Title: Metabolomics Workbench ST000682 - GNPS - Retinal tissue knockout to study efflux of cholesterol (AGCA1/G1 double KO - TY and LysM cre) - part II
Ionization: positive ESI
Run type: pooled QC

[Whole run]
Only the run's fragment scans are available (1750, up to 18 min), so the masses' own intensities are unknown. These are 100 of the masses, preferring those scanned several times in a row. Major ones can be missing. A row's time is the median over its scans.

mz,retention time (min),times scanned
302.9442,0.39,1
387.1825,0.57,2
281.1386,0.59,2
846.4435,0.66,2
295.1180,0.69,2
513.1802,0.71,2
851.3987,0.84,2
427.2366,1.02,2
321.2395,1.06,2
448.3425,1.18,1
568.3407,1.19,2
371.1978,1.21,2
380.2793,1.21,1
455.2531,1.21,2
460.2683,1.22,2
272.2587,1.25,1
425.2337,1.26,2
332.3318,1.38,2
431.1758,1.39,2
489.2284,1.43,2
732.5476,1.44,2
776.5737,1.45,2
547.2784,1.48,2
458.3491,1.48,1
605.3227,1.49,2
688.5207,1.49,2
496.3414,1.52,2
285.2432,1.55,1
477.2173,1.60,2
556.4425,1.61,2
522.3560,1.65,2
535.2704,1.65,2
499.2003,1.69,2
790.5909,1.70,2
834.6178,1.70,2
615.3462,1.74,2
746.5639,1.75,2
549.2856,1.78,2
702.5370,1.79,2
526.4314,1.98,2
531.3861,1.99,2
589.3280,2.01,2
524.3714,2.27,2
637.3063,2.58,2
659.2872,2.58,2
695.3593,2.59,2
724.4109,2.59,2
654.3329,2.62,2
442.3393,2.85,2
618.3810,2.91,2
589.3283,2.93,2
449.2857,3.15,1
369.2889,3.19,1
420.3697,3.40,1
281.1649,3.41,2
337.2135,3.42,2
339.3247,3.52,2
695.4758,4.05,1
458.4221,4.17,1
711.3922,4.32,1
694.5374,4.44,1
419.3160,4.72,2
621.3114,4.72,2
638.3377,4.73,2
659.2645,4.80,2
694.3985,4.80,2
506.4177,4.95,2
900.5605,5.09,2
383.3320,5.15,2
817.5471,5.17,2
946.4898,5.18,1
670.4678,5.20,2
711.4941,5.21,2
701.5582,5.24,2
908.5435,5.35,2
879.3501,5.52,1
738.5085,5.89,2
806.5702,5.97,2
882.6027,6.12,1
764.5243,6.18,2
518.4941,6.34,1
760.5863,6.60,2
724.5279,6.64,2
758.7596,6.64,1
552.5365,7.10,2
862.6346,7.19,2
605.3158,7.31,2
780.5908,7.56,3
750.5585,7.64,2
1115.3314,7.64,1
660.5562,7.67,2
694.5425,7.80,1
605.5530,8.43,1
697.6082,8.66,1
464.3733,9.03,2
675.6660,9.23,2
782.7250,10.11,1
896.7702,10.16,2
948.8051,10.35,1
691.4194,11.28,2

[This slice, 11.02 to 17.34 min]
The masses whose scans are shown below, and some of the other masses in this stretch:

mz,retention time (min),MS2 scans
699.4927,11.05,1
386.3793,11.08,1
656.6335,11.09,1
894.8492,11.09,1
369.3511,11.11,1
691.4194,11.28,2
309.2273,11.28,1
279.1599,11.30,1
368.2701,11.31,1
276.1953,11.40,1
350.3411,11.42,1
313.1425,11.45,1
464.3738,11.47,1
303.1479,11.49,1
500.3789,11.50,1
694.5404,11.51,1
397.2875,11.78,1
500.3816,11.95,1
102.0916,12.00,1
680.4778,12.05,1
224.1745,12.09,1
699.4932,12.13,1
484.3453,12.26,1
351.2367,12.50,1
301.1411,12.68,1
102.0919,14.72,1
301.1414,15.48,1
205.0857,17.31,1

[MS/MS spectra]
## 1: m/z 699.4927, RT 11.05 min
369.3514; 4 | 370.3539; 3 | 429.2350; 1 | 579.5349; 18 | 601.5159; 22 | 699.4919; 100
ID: Likely formula C37H73O8P ([M+Na]+, ion C37H73NaO8P+).
Peaks:
  699.4919 = precursor
  601.5159 = C37H70NaO4+ loss of H3PO4
  579.5349 = C35H72NaO4+
  369.3514 = C27H45+

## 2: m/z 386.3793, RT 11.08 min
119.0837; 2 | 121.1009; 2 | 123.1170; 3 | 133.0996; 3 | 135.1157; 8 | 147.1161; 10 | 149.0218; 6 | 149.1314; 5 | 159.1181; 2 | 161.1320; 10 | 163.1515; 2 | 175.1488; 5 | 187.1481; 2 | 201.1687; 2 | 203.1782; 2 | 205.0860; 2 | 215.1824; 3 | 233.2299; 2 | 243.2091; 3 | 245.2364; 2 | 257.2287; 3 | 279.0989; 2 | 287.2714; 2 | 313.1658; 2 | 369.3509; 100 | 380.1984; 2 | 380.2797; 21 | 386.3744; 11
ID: The ion is C27H48N+.
Peaks:
  386.3744 = precursor
  369.3509 = C27H45+ loss of NH3
  175.1488 = C13H19+
  161.1320 = C12H17+
  149.1314 = C11H17+
  147.1161 = C11H15+
  135.1157 = C10H15+

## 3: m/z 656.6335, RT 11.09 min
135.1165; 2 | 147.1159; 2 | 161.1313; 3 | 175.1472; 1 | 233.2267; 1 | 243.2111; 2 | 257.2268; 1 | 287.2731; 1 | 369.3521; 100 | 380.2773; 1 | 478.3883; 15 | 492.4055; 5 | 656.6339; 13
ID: [M+NH4]+ of CE 17:0, C44H78O2 (rule-based lipid annotation).
Peaks:
  656.6339 = precursor
  369.3521 = C27H45+

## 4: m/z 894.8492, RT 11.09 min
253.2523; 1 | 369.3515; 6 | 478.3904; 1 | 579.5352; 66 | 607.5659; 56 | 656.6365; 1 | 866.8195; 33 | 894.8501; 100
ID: The ion is C56H112NO6+.
Peaks:
  894.8501 = precursor
  866.8195 = C54H108NO6+ loss of C2H4
  607.5659 = C39H75O4+
  579.5352 = C37H71O4+
  369.3515 = C27H45+

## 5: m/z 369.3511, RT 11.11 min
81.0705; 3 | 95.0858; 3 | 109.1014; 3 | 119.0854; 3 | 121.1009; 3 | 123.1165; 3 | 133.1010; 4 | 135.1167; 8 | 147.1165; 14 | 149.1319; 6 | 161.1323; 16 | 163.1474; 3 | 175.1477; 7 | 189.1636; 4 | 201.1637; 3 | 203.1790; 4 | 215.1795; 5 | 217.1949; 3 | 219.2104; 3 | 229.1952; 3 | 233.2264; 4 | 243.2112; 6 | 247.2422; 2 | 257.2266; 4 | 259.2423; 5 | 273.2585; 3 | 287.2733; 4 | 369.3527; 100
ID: The ion is C27H45+.
Peaks:
  369.3527 = precursor
  287.2733 = C21H35+ loss of C6H10
  273.2585 = C20H33+ loss of C7H12
  259.2423 = C19H31+
  257.2266 = C19H29+
  247.2422 = C18H31+
  243.2112 = C18H27+
  233.2264 = C17H29+
  229.1952 = C17H25+
  219.2104 = C16H27+
  217.1949 = C16H25+
  215.1795 = C16H23+
  203.1790 = C15H23+
  201.1637 = C15H21+
  189.1636 = C14H21+
  175.1477 = C13H19+
  163.1474 = C12H19+
  161.1323 = C12H17+
  149.1319 = C11H17+
  147.1165 = C11H15+
  135.1167 = C10H15+
  133.1010 = C10H13+
  123.1165 = C9H15+
  121.1009 = C9H13+
  119.0854 = C9H11+
  109.1014 = C8H13+
  95.0858 = C7H11+
  81.0705 = C6H9+

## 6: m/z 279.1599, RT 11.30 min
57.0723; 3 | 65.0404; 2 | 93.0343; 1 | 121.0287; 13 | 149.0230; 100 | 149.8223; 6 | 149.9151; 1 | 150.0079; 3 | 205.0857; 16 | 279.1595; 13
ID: Likely formula C16H22O4 ([M+H]+, ion C16H23O4+).
Structure candidates for C16H22O4 [M+H]+, most likely first:
  Octyl hydrogen phthalate, CCCCCCCCOC(=O)c1ccccc1C(=O)O, p=47%
  Dibutyl phthalate, CCCCOC(=O)c1ccccc1C(=O)OCCCC, p=17%
  Diisobutyl phthalate, CC(C)COC(=O)c1ccccc1C(=O)OCC(C)C, p=3%
  none of these, p=33%
Peaks:
  279.1595 = precursor
  205.0857 = C12H13O3+ loss of C4H10O
  149.0230 = C8H5O3+
  121.0287 = C7H5O2+

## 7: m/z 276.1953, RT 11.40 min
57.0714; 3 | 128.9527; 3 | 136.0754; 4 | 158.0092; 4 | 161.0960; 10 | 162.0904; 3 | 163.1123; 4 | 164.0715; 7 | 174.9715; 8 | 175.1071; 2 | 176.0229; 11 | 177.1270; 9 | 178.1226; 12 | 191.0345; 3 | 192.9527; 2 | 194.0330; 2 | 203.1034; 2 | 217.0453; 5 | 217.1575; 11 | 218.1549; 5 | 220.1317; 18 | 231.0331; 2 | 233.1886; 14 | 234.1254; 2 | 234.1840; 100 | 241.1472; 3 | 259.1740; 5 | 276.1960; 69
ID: Likely formula C17H25NO2 ([M+H]+, ion C17H26NO2+).
Peaks:
  276.1960 = precursor
  234.1840 = C15H24NO+ loss of C2H2O
  233.1886 = C16H25O+ loss of HNCO
  220.1317 = C13H18NO2+ loss of C4H8
  218.1549 = C14H20NO+ loss of C3H6O
  217.1575 = C15H21O+ loss of C2H5NO
  178.1226 = C11H16NO+ loss of C6H10O
  177.1270 = C12H17O+ loss of C5H9NO
  161.0960 = C11H13O+

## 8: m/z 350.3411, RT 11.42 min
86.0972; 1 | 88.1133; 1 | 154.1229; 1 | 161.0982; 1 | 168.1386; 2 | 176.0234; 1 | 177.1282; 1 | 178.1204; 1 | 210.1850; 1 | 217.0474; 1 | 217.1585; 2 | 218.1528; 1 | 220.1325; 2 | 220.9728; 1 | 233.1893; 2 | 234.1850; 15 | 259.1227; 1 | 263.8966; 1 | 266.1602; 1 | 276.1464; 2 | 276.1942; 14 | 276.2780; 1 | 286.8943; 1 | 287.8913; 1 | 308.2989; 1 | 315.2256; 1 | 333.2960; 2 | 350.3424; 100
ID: Fragments with one fitting formula: 168.1386 C10H18NO+, 154.1229 C9H16NO+, 86.0972 C5H12N+.

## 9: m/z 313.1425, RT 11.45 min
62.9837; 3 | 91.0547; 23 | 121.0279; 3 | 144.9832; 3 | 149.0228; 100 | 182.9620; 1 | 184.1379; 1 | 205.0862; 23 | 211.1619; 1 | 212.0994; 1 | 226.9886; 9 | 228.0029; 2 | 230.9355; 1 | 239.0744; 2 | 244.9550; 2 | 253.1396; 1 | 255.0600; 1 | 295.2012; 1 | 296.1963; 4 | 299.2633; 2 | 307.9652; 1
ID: Fragments with one fitting formula: 91.0547 C7H7+. Possible markers: 91.0547 (benzyl or tropylium). Ranked ion formulas (unconfirmed): C19H21O4+, score 0.34; C12H26O7P+, score 0.17.

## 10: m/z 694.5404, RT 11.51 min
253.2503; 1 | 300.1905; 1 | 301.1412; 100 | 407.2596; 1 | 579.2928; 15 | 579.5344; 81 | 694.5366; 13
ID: Likely formula C37H73O8P ([M+NH4]+, ion C37H77NO8P+).

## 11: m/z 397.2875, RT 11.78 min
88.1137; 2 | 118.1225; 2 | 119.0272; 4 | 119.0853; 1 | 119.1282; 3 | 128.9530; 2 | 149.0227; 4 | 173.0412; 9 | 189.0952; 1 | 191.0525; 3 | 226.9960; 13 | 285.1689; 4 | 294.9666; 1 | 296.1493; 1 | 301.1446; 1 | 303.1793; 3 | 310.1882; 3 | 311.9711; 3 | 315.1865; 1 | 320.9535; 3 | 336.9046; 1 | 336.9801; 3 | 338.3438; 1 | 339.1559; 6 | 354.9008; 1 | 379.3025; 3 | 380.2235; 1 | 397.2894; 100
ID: Fragments with one fitting formula: 119.1282 C4H15N4+, 119.0853 C9H11+, 118.1225 C6H16NO+.

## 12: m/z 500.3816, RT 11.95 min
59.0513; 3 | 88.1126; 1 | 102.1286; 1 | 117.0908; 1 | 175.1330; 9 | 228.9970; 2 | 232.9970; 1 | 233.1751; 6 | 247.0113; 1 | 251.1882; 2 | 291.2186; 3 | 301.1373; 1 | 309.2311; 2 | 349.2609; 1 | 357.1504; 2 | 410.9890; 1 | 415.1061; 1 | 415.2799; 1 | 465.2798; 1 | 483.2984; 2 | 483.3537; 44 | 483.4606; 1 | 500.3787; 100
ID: Tentatively PPG (8), CC(O)COC(C)COC(C)COC(C)COC(C)COC(C)COC(C)COC(C)CO or a related isomer (C24H50O9, [M+NH4]+). Likely class: Organooxygen compounds.
Structure candidates for C24H50O9 [M+NH4]+, most likely first:
  PPG (8), CC(O)COC(C)COC(C)COC(C)COC(C)COC(C)COC(C)COC(C)CO, p=19%
  CC(O)COC(C)COC(C)COC(C)COCC(C)OCC(C)OCC(C)OCC(C)O, p=7%
  OCCCOCCCOCCCOCCCOCCCOCCCOCCCOCCCO, p=6%
  none of these, p=68%
Peaks:
  500.3787 = precursor
  483.3537 = C24H51O9+ loss of NH3
  233.1751 = C12H25O4+
  175.1330 = C9H19O3+

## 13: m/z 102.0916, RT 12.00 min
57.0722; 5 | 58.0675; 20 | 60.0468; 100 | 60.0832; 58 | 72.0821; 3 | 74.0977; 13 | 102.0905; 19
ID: Tentative composition C5H12NO+.

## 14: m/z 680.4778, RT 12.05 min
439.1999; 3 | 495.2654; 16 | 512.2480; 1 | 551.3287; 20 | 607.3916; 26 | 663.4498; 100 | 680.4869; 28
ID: [M+NH4]+ of C42H63O4P; probably Tris(2,4-di-tert-butylphenyl)phosphate, CC(C)(C)c1ccc(OP(=O)(Oc2ccc(C(C)(C)C)cc2C(C)(C)C)Oc2ccc(C(C)(C)C)cc2C(C)(C)C)c(C(C)(C)C)c1 or a near isomer.
Structure candidates for C42H63O4P [M+NH4]+, most likely first:
  Tris(2,4-di-tert-butylphenyl)phosphate, CC(C)(C)c1ccc(OP(=O)(Oc2ccc(C(C)(C)C)cc2C(C)(C)C)Oc2ccc(C(C)(C)C)cc2C(C)(C)C)c(C(C)(C)C)c1, p=36%
  tris(3,5-ditert-butylphenyl) phosphate, CC(C)(C)c1cc(OP(=O)(Oc2cc(C(C)(C)C)cc(C(C)(C)C)c2)Oc2cc(C(C)(C)C)cc(C(C)(C)C)c2)cc(C(C)(C)C)c1, p=4%
  none of these, p=60%
Peaks:
  680.4869 = precursor
  663.4498 = C42H64O4P+ loss of NH3
  607.3916 = C38H56O4P+ loss of C4H11N
  551.3287 = C34H48O4P+
  495.2654 = C30H40O4P+

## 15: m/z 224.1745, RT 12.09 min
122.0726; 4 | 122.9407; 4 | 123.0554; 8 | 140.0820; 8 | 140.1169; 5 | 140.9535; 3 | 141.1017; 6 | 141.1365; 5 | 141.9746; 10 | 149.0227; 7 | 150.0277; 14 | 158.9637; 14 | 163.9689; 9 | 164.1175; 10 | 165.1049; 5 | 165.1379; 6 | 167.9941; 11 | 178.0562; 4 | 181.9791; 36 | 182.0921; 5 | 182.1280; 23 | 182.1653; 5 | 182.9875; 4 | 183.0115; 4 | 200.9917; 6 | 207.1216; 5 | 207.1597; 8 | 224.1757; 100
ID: Precursor loses C3H6 to 182.1280. Fragments with one fitting formula: 165.1379 C10H17N2+, 164.1175 C9H14N3+.

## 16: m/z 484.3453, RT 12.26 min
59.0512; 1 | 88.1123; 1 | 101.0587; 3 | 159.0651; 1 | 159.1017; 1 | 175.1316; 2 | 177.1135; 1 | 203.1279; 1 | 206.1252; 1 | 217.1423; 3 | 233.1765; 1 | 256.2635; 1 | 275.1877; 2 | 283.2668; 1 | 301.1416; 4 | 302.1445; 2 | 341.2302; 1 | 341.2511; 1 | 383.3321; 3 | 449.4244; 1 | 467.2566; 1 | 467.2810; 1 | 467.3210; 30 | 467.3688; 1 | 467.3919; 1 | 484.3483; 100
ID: Ranked ion formulas (unconfirmed): C27H50NO4S+, score 0.50. Assuming C27H50NO4S+: fragment formulas: 467.3210 C27H47O4S+, 217.1423 C11H21O4+, 175.1316 C9H19O3+, 159.1017 C8H15O3+, 101.0587 C5H9O2+.

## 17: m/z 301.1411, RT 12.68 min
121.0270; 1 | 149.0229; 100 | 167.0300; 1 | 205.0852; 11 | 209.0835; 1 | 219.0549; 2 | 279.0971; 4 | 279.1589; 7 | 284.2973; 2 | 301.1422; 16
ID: Likely formula C16H22O4 ([M+Na]+, ion C16H22NaO4+). Likely class: Benzene and substituted derivatives.
Structure candidates for C16H22O4 [M+Na]+, most likely first:
  Dibutyl terephthalate, CCCCOC(=O)c1ccc(C(=O)OCCCC)cc1, p=19%
  Dibutyl phthalate, CCCCOC(=O)c1ccccc1C(=O)OCCCC, p=19%
  dibutyl benzene-1,3-dicarboxylate, CCCCOC(=O)c1cccc(C(=O)OCCCC)c1, p=6%
  bis(2-methylpropyl) benzene-1,4-dicarboxylate, CC(C)COC(=O)c1ccc(C(=O)OCC(C)C)cc1, p=3%
  none of these, p=53%
Peaks:
  301.1422 = precursor
  205.0852 = C12H13O3+ loss of C4H9NaO
  149.0229 = C8H5O3+

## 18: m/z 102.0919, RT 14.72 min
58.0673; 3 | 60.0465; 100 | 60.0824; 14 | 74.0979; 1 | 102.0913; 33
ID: Tentative composition C5H12NO+. Much of the strong signal is not assigned to this ion.

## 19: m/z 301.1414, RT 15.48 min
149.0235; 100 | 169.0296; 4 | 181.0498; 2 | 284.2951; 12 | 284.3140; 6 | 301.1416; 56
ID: Likely formula C16H22O4 ([M+Na]+, ion C16H22NaO4+).
Peaks:
  301.1416 = precursor
  149.0235 = C8H5O3+

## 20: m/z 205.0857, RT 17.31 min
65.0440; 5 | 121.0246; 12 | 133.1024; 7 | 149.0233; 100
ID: Likely formula C12H12O3 ([M+H]+, ion C12H13O3+).
Structure candidates for C12H14O4 [M+H-H2O]+, most likely first:
  Diethyl phthalate, CCOC(=O)c1ccccc1C(=O)OCC, p=11%
  none of these, p=89%
Peaks:
  149.0233 = C8H5O3+ loss of C4H8

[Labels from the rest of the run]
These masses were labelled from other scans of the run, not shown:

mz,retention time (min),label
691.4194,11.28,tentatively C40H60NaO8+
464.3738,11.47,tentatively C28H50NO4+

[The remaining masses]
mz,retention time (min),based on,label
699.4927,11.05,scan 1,probably C37H73O8P [M+Na]+
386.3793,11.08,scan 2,C27H48N+
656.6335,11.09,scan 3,"CE 17:0, C44H78O2 [M+NH4]+"
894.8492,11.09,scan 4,C56H112NO6+
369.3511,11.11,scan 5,C27H45+
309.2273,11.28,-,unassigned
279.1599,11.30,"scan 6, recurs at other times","probably C16H22O4 [M+H]+ (perhaps background, or a peak's tail)"
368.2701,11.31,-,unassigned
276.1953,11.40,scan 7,probably C17H25NO2 [M+H]+
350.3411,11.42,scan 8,unassigned
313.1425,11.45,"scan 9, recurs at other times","unassigned (perhaps background, or a peak's tail)"
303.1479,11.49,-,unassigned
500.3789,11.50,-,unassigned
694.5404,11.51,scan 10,probably C37H73O8P [M+NH4]+
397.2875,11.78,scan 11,unassigned
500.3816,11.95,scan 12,"tentatively PPG (8) or an isomer, C24H50O9 [M+NH4]+, usually a lab contaminant"
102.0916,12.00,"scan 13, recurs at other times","tentatively C5H12NO+ (perhaps background, or a peak's tail)"
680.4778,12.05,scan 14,"likely Tris(2,4-di-tert-butylphenyl)phosphate or an isomer, C42H63O4P [M+NH4]+, usually a lab contaminant"
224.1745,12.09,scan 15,unassigned
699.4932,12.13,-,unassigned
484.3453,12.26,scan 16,unassigned
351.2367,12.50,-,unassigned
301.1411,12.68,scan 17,probably C16H22O4 [M+Na]+
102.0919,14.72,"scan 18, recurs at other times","tentatively C5H12NO+ (the spectrum may be mixed) (perhaps background, or a peak's tail)"
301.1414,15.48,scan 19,probably C16H22O4 [M+Na]+
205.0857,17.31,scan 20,probably C12H12O3 [M+H]+